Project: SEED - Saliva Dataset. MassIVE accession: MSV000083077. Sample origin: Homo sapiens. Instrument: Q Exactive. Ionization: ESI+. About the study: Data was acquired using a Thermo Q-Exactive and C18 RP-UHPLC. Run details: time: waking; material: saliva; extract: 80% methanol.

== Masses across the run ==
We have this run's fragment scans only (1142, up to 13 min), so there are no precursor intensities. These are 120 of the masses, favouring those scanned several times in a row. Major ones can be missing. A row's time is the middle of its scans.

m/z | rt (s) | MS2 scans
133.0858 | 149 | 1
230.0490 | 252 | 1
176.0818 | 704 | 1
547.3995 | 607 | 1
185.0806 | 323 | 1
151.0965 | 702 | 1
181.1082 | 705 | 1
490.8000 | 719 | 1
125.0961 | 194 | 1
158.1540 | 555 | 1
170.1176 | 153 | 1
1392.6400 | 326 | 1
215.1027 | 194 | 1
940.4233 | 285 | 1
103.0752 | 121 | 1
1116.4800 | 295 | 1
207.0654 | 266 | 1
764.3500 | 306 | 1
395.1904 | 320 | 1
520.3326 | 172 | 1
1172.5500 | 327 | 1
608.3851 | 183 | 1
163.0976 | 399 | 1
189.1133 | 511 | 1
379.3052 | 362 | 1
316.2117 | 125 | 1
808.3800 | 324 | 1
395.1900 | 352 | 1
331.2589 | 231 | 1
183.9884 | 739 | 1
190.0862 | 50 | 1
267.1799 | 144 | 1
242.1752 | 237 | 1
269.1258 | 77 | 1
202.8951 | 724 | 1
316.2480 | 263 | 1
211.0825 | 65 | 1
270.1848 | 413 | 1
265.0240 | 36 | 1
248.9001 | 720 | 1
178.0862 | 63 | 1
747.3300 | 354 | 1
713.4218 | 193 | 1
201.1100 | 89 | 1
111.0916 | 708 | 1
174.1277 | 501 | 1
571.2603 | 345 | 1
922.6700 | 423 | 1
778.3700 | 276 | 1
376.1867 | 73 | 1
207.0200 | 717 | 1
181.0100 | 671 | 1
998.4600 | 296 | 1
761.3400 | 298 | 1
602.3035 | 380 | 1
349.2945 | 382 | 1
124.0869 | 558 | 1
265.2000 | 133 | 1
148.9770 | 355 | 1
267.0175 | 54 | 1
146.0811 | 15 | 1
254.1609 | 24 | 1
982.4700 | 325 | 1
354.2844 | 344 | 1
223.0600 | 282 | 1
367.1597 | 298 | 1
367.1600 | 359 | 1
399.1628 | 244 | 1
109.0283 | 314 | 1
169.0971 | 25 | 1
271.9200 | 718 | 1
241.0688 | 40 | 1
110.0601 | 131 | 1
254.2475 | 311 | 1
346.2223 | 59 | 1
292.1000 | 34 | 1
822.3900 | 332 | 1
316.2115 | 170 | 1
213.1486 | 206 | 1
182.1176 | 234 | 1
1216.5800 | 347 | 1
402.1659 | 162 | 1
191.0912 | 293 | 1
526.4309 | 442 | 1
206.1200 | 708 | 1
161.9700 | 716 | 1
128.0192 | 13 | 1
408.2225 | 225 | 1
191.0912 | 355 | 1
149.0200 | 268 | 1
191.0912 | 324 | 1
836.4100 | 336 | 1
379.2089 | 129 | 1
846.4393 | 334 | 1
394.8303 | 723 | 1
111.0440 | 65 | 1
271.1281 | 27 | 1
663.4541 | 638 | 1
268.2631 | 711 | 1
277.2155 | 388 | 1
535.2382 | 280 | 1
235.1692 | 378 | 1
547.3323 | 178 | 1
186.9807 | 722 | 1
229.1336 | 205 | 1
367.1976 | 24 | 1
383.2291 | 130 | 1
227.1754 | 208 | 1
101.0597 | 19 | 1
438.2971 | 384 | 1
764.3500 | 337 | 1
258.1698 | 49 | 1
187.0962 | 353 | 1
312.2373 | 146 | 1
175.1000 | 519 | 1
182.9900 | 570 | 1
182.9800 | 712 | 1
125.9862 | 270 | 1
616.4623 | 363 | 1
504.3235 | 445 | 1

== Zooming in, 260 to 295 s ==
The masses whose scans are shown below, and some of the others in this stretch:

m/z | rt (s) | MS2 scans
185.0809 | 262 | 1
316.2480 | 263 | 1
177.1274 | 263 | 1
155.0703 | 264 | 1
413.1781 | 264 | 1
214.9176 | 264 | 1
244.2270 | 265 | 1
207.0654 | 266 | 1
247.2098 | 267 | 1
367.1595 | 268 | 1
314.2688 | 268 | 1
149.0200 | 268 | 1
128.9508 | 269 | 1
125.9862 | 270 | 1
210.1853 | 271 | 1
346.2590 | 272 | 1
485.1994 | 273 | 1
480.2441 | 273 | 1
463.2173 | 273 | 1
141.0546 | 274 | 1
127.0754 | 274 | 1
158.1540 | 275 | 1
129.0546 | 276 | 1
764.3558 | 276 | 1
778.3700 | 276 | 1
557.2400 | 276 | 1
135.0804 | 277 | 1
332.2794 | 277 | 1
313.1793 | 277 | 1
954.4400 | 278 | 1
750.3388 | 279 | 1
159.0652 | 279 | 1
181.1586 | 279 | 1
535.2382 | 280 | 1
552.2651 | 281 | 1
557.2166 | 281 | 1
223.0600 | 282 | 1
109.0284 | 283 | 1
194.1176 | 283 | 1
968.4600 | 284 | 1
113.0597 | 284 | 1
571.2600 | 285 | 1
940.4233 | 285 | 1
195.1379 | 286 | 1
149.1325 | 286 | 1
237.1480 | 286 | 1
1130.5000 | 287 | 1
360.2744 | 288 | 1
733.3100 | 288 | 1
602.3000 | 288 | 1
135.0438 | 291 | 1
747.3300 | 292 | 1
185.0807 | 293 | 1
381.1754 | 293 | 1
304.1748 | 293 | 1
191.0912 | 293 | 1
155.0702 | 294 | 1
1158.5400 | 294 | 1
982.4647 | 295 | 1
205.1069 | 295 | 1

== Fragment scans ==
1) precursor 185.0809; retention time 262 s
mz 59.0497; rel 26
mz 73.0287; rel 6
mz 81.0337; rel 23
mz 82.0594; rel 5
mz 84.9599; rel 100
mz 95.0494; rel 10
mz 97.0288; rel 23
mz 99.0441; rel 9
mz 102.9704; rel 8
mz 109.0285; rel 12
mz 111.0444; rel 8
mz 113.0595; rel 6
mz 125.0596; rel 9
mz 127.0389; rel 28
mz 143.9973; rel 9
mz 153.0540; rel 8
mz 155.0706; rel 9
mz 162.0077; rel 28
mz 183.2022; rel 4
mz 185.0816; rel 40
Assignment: The ion is C9H13O4+.

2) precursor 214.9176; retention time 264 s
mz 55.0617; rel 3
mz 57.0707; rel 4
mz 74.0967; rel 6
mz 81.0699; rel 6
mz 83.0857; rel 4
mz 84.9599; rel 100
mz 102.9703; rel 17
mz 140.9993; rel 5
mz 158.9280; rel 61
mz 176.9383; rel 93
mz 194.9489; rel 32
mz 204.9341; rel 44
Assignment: Reads as inorganic or metal-containing ion. Estimated probability 0.80.

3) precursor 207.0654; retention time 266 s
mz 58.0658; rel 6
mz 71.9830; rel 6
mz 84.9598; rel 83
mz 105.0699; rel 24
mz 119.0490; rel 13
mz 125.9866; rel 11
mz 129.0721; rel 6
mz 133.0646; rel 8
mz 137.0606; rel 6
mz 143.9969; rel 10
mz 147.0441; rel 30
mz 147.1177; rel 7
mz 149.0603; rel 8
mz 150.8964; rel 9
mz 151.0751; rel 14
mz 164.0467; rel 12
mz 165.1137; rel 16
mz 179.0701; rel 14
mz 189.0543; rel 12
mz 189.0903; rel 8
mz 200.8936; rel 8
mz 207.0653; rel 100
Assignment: Ion formula probably C11H11O4+.

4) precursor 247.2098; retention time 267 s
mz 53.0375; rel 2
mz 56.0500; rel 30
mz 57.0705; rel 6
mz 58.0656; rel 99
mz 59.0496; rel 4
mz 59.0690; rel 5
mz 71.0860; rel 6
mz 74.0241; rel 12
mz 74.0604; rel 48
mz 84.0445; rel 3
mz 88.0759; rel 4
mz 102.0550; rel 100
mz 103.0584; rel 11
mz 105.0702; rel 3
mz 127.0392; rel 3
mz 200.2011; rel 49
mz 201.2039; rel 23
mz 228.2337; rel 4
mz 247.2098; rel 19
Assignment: C13H28NO3+; most likely C13H27NO3 as [M+H]+. No structure assigned. What was isolated is the M+1 isotope of that ion. Estimated probability 0.74.

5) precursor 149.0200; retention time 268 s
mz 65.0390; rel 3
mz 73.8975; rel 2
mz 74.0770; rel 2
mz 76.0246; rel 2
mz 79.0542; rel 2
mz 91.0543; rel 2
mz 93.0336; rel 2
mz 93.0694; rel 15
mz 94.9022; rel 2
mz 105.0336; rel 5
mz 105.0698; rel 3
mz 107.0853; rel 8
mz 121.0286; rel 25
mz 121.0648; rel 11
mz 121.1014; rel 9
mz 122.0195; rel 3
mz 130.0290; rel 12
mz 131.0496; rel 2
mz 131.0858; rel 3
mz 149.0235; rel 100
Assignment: Small ions: 93.0336 C6H5O+, 65.0390 C5H5+.

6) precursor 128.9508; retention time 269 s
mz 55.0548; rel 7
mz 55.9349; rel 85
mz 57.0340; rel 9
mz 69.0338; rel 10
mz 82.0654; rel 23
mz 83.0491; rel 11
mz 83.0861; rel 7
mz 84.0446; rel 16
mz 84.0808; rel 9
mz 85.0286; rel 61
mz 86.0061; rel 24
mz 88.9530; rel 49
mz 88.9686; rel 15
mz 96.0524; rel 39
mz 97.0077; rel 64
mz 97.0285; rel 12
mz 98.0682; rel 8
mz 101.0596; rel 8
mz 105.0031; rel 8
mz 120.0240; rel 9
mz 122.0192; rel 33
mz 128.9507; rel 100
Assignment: Reads as inorganic or metal-containing ion. A better scan would help confirm this. Estimated probability 0.78.

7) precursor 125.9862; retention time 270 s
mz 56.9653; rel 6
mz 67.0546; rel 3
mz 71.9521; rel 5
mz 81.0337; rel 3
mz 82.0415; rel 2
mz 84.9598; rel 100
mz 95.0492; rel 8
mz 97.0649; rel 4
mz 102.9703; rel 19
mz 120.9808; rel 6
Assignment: Reads as calcium adduct ion (CaC3H4NO2+). Estimated probability 0.65.

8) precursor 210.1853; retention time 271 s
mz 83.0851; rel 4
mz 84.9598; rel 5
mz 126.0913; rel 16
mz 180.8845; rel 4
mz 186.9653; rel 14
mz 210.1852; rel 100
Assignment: C13H24NO+; most likely C13H23NO as [M+H]+. No structure assigned.

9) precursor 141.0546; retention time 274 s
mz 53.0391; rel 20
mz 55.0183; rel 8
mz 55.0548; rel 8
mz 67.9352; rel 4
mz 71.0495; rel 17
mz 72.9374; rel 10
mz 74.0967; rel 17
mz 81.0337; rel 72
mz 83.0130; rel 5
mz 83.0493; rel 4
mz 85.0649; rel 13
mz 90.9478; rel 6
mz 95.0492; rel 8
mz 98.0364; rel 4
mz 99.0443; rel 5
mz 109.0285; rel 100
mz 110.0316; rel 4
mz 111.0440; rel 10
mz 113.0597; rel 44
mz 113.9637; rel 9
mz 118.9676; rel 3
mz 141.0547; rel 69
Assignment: C7H9O3+; most likely C7H8O3 as [M+H]+. No structure assigned. Estimated probability 0.82.
Peaks: 141.0547 precursor; 113.0597 C6H9O2+ (CO lost); 111.0440 C6H7O2+ (CH2O lost); 109.0285 C6H5O2+ (CH4O lost); 99.0443 C5H7O2+ (C2H2O lost); 95.0492 C6H7O+ (CH2O2 lost); 85.0649 C5H9O+ (C2O2 lost); 83.0130 C4H3O2+ (C3H6O lost); 81.0337 C5H5O+ (C2H4O2 lost); 71.0495 C4H7O+ (C3H2O2 lost); 55.0548 C4H7+ (C3H2O3 lost); 55.0183 C3H3O+ (C4H6O2 lost); 53.0391 C4H5+ (C3H4O3 lost)

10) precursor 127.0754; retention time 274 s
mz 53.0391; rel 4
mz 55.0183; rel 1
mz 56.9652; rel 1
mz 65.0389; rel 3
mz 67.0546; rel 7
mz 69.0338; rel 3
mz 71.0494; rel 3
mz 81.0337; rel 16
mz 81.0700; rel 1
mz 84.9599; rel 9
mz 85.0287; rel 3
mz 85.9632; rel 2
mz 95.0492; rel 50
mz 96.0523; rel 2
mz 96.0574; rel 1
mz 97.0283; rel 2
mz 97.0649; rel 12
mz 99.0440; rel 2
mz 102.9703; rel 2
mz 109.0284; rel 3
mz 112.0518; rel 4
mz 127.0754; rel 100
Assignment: C7H11O2+; most likely C7H10O2 as [M+H]+. No structure assigned. Estimated probability 0.75.
Peaks: 127.0754 precursor; 97.0649 C6H9O+ (CH2O lost); 97.0283 C5H5O2+ (C2H6 lost); 95.0492 C6H7O+ (CH4O lost); 85.0287 C4H5O2+ (C3H6 lost); 81.0337 C5H5O+ (C2H6O lost); 71.0494 C4H7O+ (C3H4O lost); 69.0338 C4H5O+ (C3H6O lost); 67.0546 C5H7+ (C2H4O2 lost); 65.0389 C5H5+ (C2H6O2 lost); 53.0391 C4H5+ (C3H6O2 lost)

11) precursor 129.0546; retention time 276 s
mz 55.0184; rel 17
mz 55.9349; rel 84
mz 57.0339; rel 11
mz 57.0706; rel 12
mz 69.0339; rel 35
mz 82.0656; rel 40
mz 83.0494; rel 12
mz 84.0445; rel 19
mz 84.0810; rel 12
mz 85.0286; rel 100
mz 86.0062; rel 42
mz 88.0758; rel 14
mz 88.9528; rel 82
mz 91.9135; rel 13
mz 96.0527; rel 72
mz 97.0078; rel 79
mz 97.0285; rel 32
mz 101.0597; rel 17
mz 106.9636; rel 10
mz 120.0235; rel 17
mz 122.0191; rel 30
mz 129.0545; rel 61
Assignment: Mass differences fit CO to 101.0597, CH4O to 97.0285, CH2O2 to 83.0494, C2H4O2 to 69.0339. Small ions: 101.0597 C5H9O2+, 97.0285 C5H5O2+, 85.0286 C4H5O2+, 84.0445 C4H6NO+, 83.0494 C5H7O+, 69.0339 C4H5O+, 57.0339 C3H5O+, 55.0184 C3H3O+. Possible markers: 84.0445 (glutamate or glutamine fragment).

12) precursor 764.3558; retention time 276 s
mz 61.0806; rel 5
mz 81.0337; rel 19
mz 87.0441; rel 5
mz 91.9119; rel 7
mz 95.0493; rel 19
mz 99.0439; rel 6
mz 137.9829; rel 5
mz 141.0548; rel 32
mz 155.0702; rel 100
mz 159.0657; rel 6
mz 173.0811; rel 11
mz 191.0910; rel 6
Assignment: C31H58NO20+; most likely C31H54O20 as [M+NH4]+. No structure assigned. Estimated probability 0.82.
Peaks: 191.0910 C8H15O5+; 173.0811 C8H13O4+; 159.0657 C7H11O4+; 155.0702 C8H11O3+; 141.0548 C7H9O3+; 99.0439 C5H7O2+; 95.0493 C6H7O+; 87.0441 C4H7O2+; 81.0337 C5H5O+

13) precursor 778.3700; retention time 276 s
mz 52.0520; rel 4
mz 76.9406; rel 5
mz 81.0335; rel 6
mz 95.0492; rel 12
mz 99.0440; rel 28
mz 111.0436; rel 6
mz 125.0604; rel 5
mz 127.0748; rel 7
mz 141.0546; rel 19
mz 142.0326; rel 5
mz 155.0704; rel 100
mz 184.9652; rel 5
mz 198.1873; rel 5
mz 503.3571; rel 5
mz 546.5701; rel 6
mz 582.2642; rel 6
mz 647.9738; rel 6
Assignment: Ion formula probably C32H60NO20+. Estimated probability 0.66.
Peaks: 503.3571 C27H51O8+; 155.0704 C8H11O3+; 141.0546 C7H9O3+; 127.0748 C7H11O2+; 125.0604 C7H9O2+; 111.0436 C6H7O2+; 99.0440 C5H7O2+; 95.0492 C6H7O+; 81.0335 C5H5O+

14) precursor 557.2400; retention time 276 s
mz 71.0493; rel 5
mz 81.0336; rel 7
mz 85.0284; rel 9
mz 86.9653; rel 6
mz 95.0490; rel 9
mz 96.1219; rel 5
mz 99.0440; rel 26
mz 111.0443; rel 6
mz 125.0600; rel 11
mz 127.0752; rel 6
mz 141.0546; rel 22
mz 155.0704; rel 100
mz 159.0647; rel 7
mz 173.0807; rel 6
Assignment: Tentative formulas, best first: C30H37O10+, score 0.17. Small ions: 155.0704 C8H11O3+, 141.0546 C7H9O3+, 127.0752 C7H11O2+, 125.0600 C7H9O2+, 111.0443 C6H7O2+, 99.0440 C5H7O2+, 95.0490 C6H7O+, 85.0284 C4H5O2+, 81.0336 C5H5O+.

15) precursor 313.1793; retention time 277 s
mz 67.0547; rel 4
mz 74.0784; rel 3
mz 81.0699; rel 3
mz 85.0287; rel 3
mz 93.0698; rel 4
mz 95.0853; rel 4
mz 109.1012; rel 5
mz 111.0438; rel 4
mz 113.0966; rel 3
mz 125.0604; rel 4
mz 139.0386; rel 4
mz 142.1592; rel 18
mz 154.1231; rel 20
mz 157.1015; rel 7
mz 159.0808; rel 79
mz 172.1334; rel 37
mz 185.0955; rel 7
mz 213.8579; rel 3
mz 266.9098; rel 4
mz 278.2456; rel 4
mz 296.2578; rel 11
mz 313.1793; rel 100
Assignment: The ion is C20H25O3+. A better scan would help confirm this.

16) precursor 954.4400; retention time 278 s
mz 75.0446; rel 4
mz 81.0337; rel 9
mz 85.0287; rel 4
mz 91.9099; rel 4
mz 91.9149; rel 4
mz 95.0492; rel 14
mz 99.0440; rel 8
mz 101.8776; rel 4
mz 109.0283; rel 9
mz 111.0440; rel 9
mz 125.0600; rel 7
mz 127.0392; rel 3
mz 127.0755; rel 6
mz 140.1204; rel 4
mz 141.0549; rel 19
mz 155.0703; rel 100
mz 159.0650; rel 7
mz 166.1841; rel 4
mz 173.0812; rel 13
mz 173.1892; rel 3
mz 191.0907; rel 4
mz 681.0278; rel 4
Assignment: Small ions: 155.0703 C8H11O3+, 141.0549 C7H9O3+, 127.0755 C7H11O2+, 125.0600 C7H9O2+, 111.0440 C6H7O2+, 109.0283 C6H5O2+, 99.0440 C5H7O2+, 95.0492 C6H7O+, 81.0337 C5H5O+.

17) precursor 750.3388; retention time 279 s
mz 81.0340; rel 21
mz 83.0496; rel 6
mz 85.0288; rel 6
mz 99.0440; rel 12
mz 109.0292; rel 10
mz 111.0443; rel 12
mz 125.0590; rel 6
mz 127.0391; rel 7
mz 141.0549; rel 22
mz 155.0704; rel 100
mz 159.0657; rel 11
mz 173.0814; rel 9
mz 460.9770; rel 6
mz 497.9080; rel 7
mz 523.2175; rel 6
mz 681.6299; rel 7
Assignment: Small ions: 155.0704 C8H11O3+, 141.0549 C7H9O3+, 127.0391 C6H7O3+, 111.0443 C6H7O2+, 99.0440 C5H7O2+, 85.0288 C4H5O2+, 83.0496 C5H7O+, 81.0340 C5H5O+.

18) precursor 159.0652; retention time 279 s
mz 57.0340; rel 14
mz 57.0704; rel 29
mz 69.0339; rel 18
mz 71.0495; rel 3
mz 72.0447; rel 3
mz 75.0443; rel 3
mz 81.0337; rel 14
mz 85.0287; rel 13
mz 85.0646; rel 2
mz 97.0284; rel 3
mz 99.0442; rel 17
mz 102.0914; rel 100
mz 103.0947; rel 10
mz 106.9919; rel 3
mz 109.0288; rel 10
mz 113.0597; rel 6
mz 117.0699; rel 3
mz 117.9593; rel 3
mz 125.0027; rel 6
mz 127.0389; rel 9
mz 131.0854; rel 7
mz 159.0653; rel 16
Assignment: C7H11O4+; most likely C7H10O4 as [M+H]+. No structure assigned.

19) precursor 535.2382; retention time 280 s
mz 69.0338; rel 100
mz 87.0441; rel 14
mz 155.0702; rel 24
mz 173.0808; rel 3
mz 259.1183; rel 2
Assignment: [M+H]+ of C24H38O13, probably CC(O)CC(=O)OC(C)CC(=O)OC(C)CC(=O)OC(C)CC(=O)OC(C)CC(=O)OC(C)CC(=O)O. Estimated probability 0.74.
Structure candidates for C24H38O13 [M+H]+, most likely first: CC(O)CC(=O)OC(C)CC(=O)OC(C)CC(=O)OC(C)CC(=O)OC(C)CC(=O)OC(C)CC(=O)O, p=74%; not listed, p=26%
Peaks: 155.0702 C8H11O3+; 87.0441 C4H7O2+; 69.0338 C4H5O+

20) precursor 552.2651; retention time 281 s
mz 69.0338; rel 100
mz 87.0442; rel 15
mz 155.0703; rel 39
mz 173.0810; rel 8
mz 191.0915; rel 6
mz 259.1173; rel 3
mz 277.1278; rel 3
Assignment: Comes out with scan 19, and the two masses fit one molecule, C24H38O13, as [M+H]+ there and [M+NH4]+ here. [M+NH4]+ of C24H38O13, probably CC(O)CC(=O)OC(C)CC(=O)OC(C)CC(=O)OC(C)CC(=O)OC(C)CC(=O)OC(C)CC(=O)O. Estimated probability 0.79. Class: Carboxylic acids and derivatives.
Structure candidates for C24H38O13 [M+NH4]+, most likely first: CC(O)CC(=O)OC(C)CC(=O)OC(C)CC(=O)OC(C)CC(=O)OC(C)CC(=O)OC(C)CC(=O)O, p=79%; not listed, p=21%
Peaks: 191.0915 C8H15O5+; 173.0810 C8H13O4+; 155.0703 C8H11O3+; 87.0442 C4H7O2+; 69.0338 C4H5O+

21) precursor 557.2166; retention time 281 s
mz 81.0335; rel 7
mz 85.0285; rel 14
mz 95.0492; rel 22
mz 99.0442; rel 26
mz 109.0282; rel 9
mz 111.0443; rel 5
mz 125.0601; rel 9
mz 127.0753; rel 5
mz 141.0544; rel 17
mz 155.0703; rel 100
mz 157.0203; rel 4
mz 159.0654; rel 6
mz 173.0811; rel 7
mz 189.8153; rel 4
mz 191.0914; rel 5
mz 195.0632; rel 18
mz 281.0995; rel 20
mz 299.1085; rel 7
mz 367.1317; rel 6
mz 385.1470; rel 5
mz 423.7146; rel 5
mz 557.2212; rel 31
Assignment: Small ions: 173.0811 C8H13O4+, 159.0654 C7H11O4+, 155.0703 C8H11O3+, 141.0544 C7H9O3+, 127.0753 C7H11O2+, 125.0601 C7H9O2+, 109.0282 C6H5O2+, 99.0442 C5H7O2+, 95.0492 C6H7O+, 85.0285 C4H5O2+, 81.0335 C5H5O+.

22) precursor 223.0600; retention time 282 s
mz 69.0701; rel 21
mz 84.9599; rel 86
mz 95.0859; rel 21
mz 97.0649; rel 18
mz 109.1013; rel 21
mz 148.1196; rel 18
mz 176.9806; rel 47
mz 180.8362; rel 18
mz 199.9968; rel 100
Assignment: Small ions: 97.0649 C6H9O+, 95.0859 C7H11+, 69.0701 C5H9+.

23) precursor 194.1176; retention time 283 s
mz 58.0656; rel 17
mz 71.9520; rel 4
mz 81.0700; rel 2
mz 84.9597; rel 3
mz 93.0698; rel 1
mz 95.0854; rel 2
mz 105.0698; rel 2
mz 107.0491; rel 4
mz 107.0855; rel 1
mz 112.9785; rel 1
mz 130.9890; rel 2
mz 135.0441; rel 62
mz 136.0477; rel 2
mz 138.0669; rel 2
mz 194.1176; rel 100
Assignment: [M]+ of C11H16NO2; best candidate, uncertain: (4-carboxyphenyl)methyl-trimethylazanium, C[N+](C)(C)Cc1ccc(C(=O)O)cc1. Estimated probability 0.55.
Structure candidates for C11H16NO2 [M]+, most likely first: (4-carboxyphenyl)methyl-trimethylazanium, C[N+](C)(C)Cc1ccc(C(=O)O)cc1, p=55%; (3-carboxyphenyl)methyl-trimethylazanium, C[N+](C)(C)Cc1cccc(C(=O)O)c1, p=6%; not listed, p=39%
Peaks: 194.1176 precursor; 135.0441 C8H7O2+ (C3H9N lost); 107.0491 C7H7O+ (C4H9NO lost); 58.0656 C3H8N+

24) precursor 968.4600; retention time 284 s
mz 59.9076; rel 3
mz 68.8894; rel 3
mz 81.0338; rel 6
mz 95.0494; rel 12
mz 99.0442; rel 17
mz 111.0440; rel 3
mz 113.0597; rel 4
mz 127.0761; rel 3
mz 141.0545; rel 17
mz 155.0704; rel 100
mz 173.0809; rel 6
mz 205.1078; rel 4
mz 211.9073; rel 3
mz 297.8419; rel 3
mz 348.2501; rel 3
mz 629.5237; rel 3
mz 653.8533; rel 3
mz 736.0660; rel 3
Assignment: Small ions: 173.0809 C8H13O4+, 155.0704 C8H11O3+, 141.0545 C7H9O3+, 99.0442 C5H7O2+, 95.0494 C6H7O+, 81.0338 C5H5O+.

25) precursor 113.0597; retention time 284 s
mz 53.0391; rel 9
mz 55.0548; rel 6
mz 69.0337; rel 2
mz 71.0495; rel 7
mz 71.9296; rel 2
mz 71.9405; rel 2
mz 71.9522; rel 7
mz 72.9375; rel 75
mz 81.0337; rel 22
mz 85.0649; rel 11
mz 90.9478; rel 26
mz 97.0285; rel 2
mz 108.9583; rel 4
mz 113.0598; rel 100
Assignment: C6H9O2+; most likely C6H8O2 as [M+H]+. No structure assigned.

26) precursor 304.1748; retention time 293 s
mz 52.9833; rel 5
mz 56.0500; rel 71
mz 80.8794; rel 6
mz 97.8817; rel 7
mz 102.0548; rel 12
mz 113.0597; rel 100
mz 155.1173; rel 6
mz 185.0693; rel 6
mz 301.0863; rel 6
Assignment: Ion formula probably C14H26NO6+. Estimated probability 0.57.
Peaks: 113.0597 C6H9O2+; 102.0548 C4H8NO2+; 56.0500 C3H6N+

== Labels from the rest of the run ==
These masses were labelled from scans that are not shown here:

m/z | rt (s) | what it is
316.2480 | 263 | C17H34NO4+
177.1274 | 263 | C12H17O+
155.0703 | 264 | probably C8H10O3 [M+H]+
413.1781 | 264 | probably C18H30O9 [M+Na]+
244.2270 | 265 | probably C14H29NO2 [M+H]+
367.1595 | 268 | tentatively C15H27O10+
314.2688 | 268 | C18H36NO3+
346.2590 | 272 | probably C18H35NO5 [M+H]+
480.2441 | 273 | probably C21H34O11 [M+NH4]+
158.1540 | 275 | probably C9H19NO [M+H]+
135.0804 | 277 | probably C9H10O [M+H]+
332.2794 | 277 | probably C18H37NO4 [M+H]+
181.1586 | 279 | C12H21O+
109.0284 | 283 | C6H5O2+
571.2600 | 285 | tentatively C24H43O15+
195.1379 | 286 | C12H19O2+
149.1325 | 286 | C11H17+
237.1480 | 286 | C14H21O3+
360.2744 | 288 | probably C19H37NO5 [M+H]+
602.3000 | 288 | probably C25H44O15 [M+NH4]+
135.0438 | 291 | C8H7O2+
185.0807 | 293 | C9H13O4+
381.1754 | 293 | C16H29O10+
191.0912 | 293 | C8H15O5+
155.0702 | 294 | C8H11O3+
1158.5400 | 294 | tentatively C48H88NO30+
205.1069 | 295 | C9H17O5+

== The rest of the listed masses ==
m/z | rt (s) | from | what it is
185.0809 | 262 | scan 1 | probably C9H13O4+
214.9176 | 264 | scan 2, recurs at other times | probably an inorganic or metal-containing ion (perhaps background, or a peak's tail)
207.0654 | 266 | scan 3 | tentatively C11H11O4+
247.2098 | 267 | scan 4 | perhaps an isotope peak of C13H28NO3+
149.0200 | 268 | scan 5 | unknown
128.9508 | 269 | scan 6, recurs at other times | probably an inorganic or metal-containing ion (perhaps background, or a peak's tail)
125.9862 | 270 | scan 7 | probably a calcium adduct ion
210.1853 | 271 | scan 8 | probably C13H23NO [M+H]+
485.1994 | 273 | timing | probably [M+Na]+ of the molecule that gives 480.2441 (C21H34O11)
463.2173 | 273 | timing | probably [M+H]+ of the molecule that gives 480.2441 (C21H34O11)
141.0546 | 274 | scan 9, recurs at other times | probably C7H8O3 [M+H]+ (perhaps background, or a peak's tail)
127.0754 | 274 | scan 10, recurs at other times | probably C7H10O2 [M+H]+ (perhaps background, or a peak's tail)
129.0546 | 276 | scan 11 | unknown
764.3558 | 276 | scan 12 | probably C31H54O20 [M+NH4]+
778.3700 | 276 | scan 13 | tentatively C32H60NO20+
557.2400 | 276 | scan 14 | unknown
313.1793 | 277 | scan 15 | probably C20H25O3+
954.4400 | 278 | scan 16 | unknown
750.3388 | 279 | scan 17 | unknown
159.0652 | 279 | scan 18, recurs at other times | probably C7H10O4 [M+H]+ (perhaps background, or a peak's tail)
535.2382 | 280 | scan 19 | likely CC(O)CC(=O)OC(C)CC(=O)OC(C)CC(=O)OC(C)CC(=O)OC(C)CC(=O)OC(C)CC(=O)O, C24H38O13 [M+H]+, usually a lab contaminant
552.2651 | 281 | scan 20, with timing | probably [M+NH4]+ of the molecule that gives 535.2382 (C24H38O13), usually a lab contaminant
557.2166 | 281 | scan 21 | unknown
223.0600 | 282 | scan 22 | unknown
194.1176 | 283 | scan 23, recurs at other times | tentatively (4-carboxyphenyl)methyl-trimethylazanium, C11H16NO2 [M]+, usually a lab contaminant (perhaps background, or a peak's tail)
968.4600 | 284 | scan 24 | unknown
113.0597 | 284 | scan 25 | probably C6H8O2 [M+H]+
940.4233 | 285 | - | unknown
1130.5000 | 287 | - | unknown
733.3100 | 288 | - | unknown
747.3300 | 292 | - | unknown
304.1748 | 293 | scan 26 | tentatively C14H26NO6+
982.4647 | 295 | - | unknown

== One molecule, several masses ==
- At 273 s, 3 masses probably come from one molecule, C21H34O11: 480.2441 [M+NH4]+, 463.2173 [M+H]+ and 485.1994 [M+Na]+.
- At 280 s, 2 masses probably come from one molecule, likely CC(O)CC(=O)OC(C)CC(=O)OC(C)CC(=O)OC(C)CC(=O)OC(C)CC(=O)OC(C)CC(=O)O (C24H38O13), usually a lab contaminant: 535.2382 [M+H]+ and 552.2651 [M+NH4]+.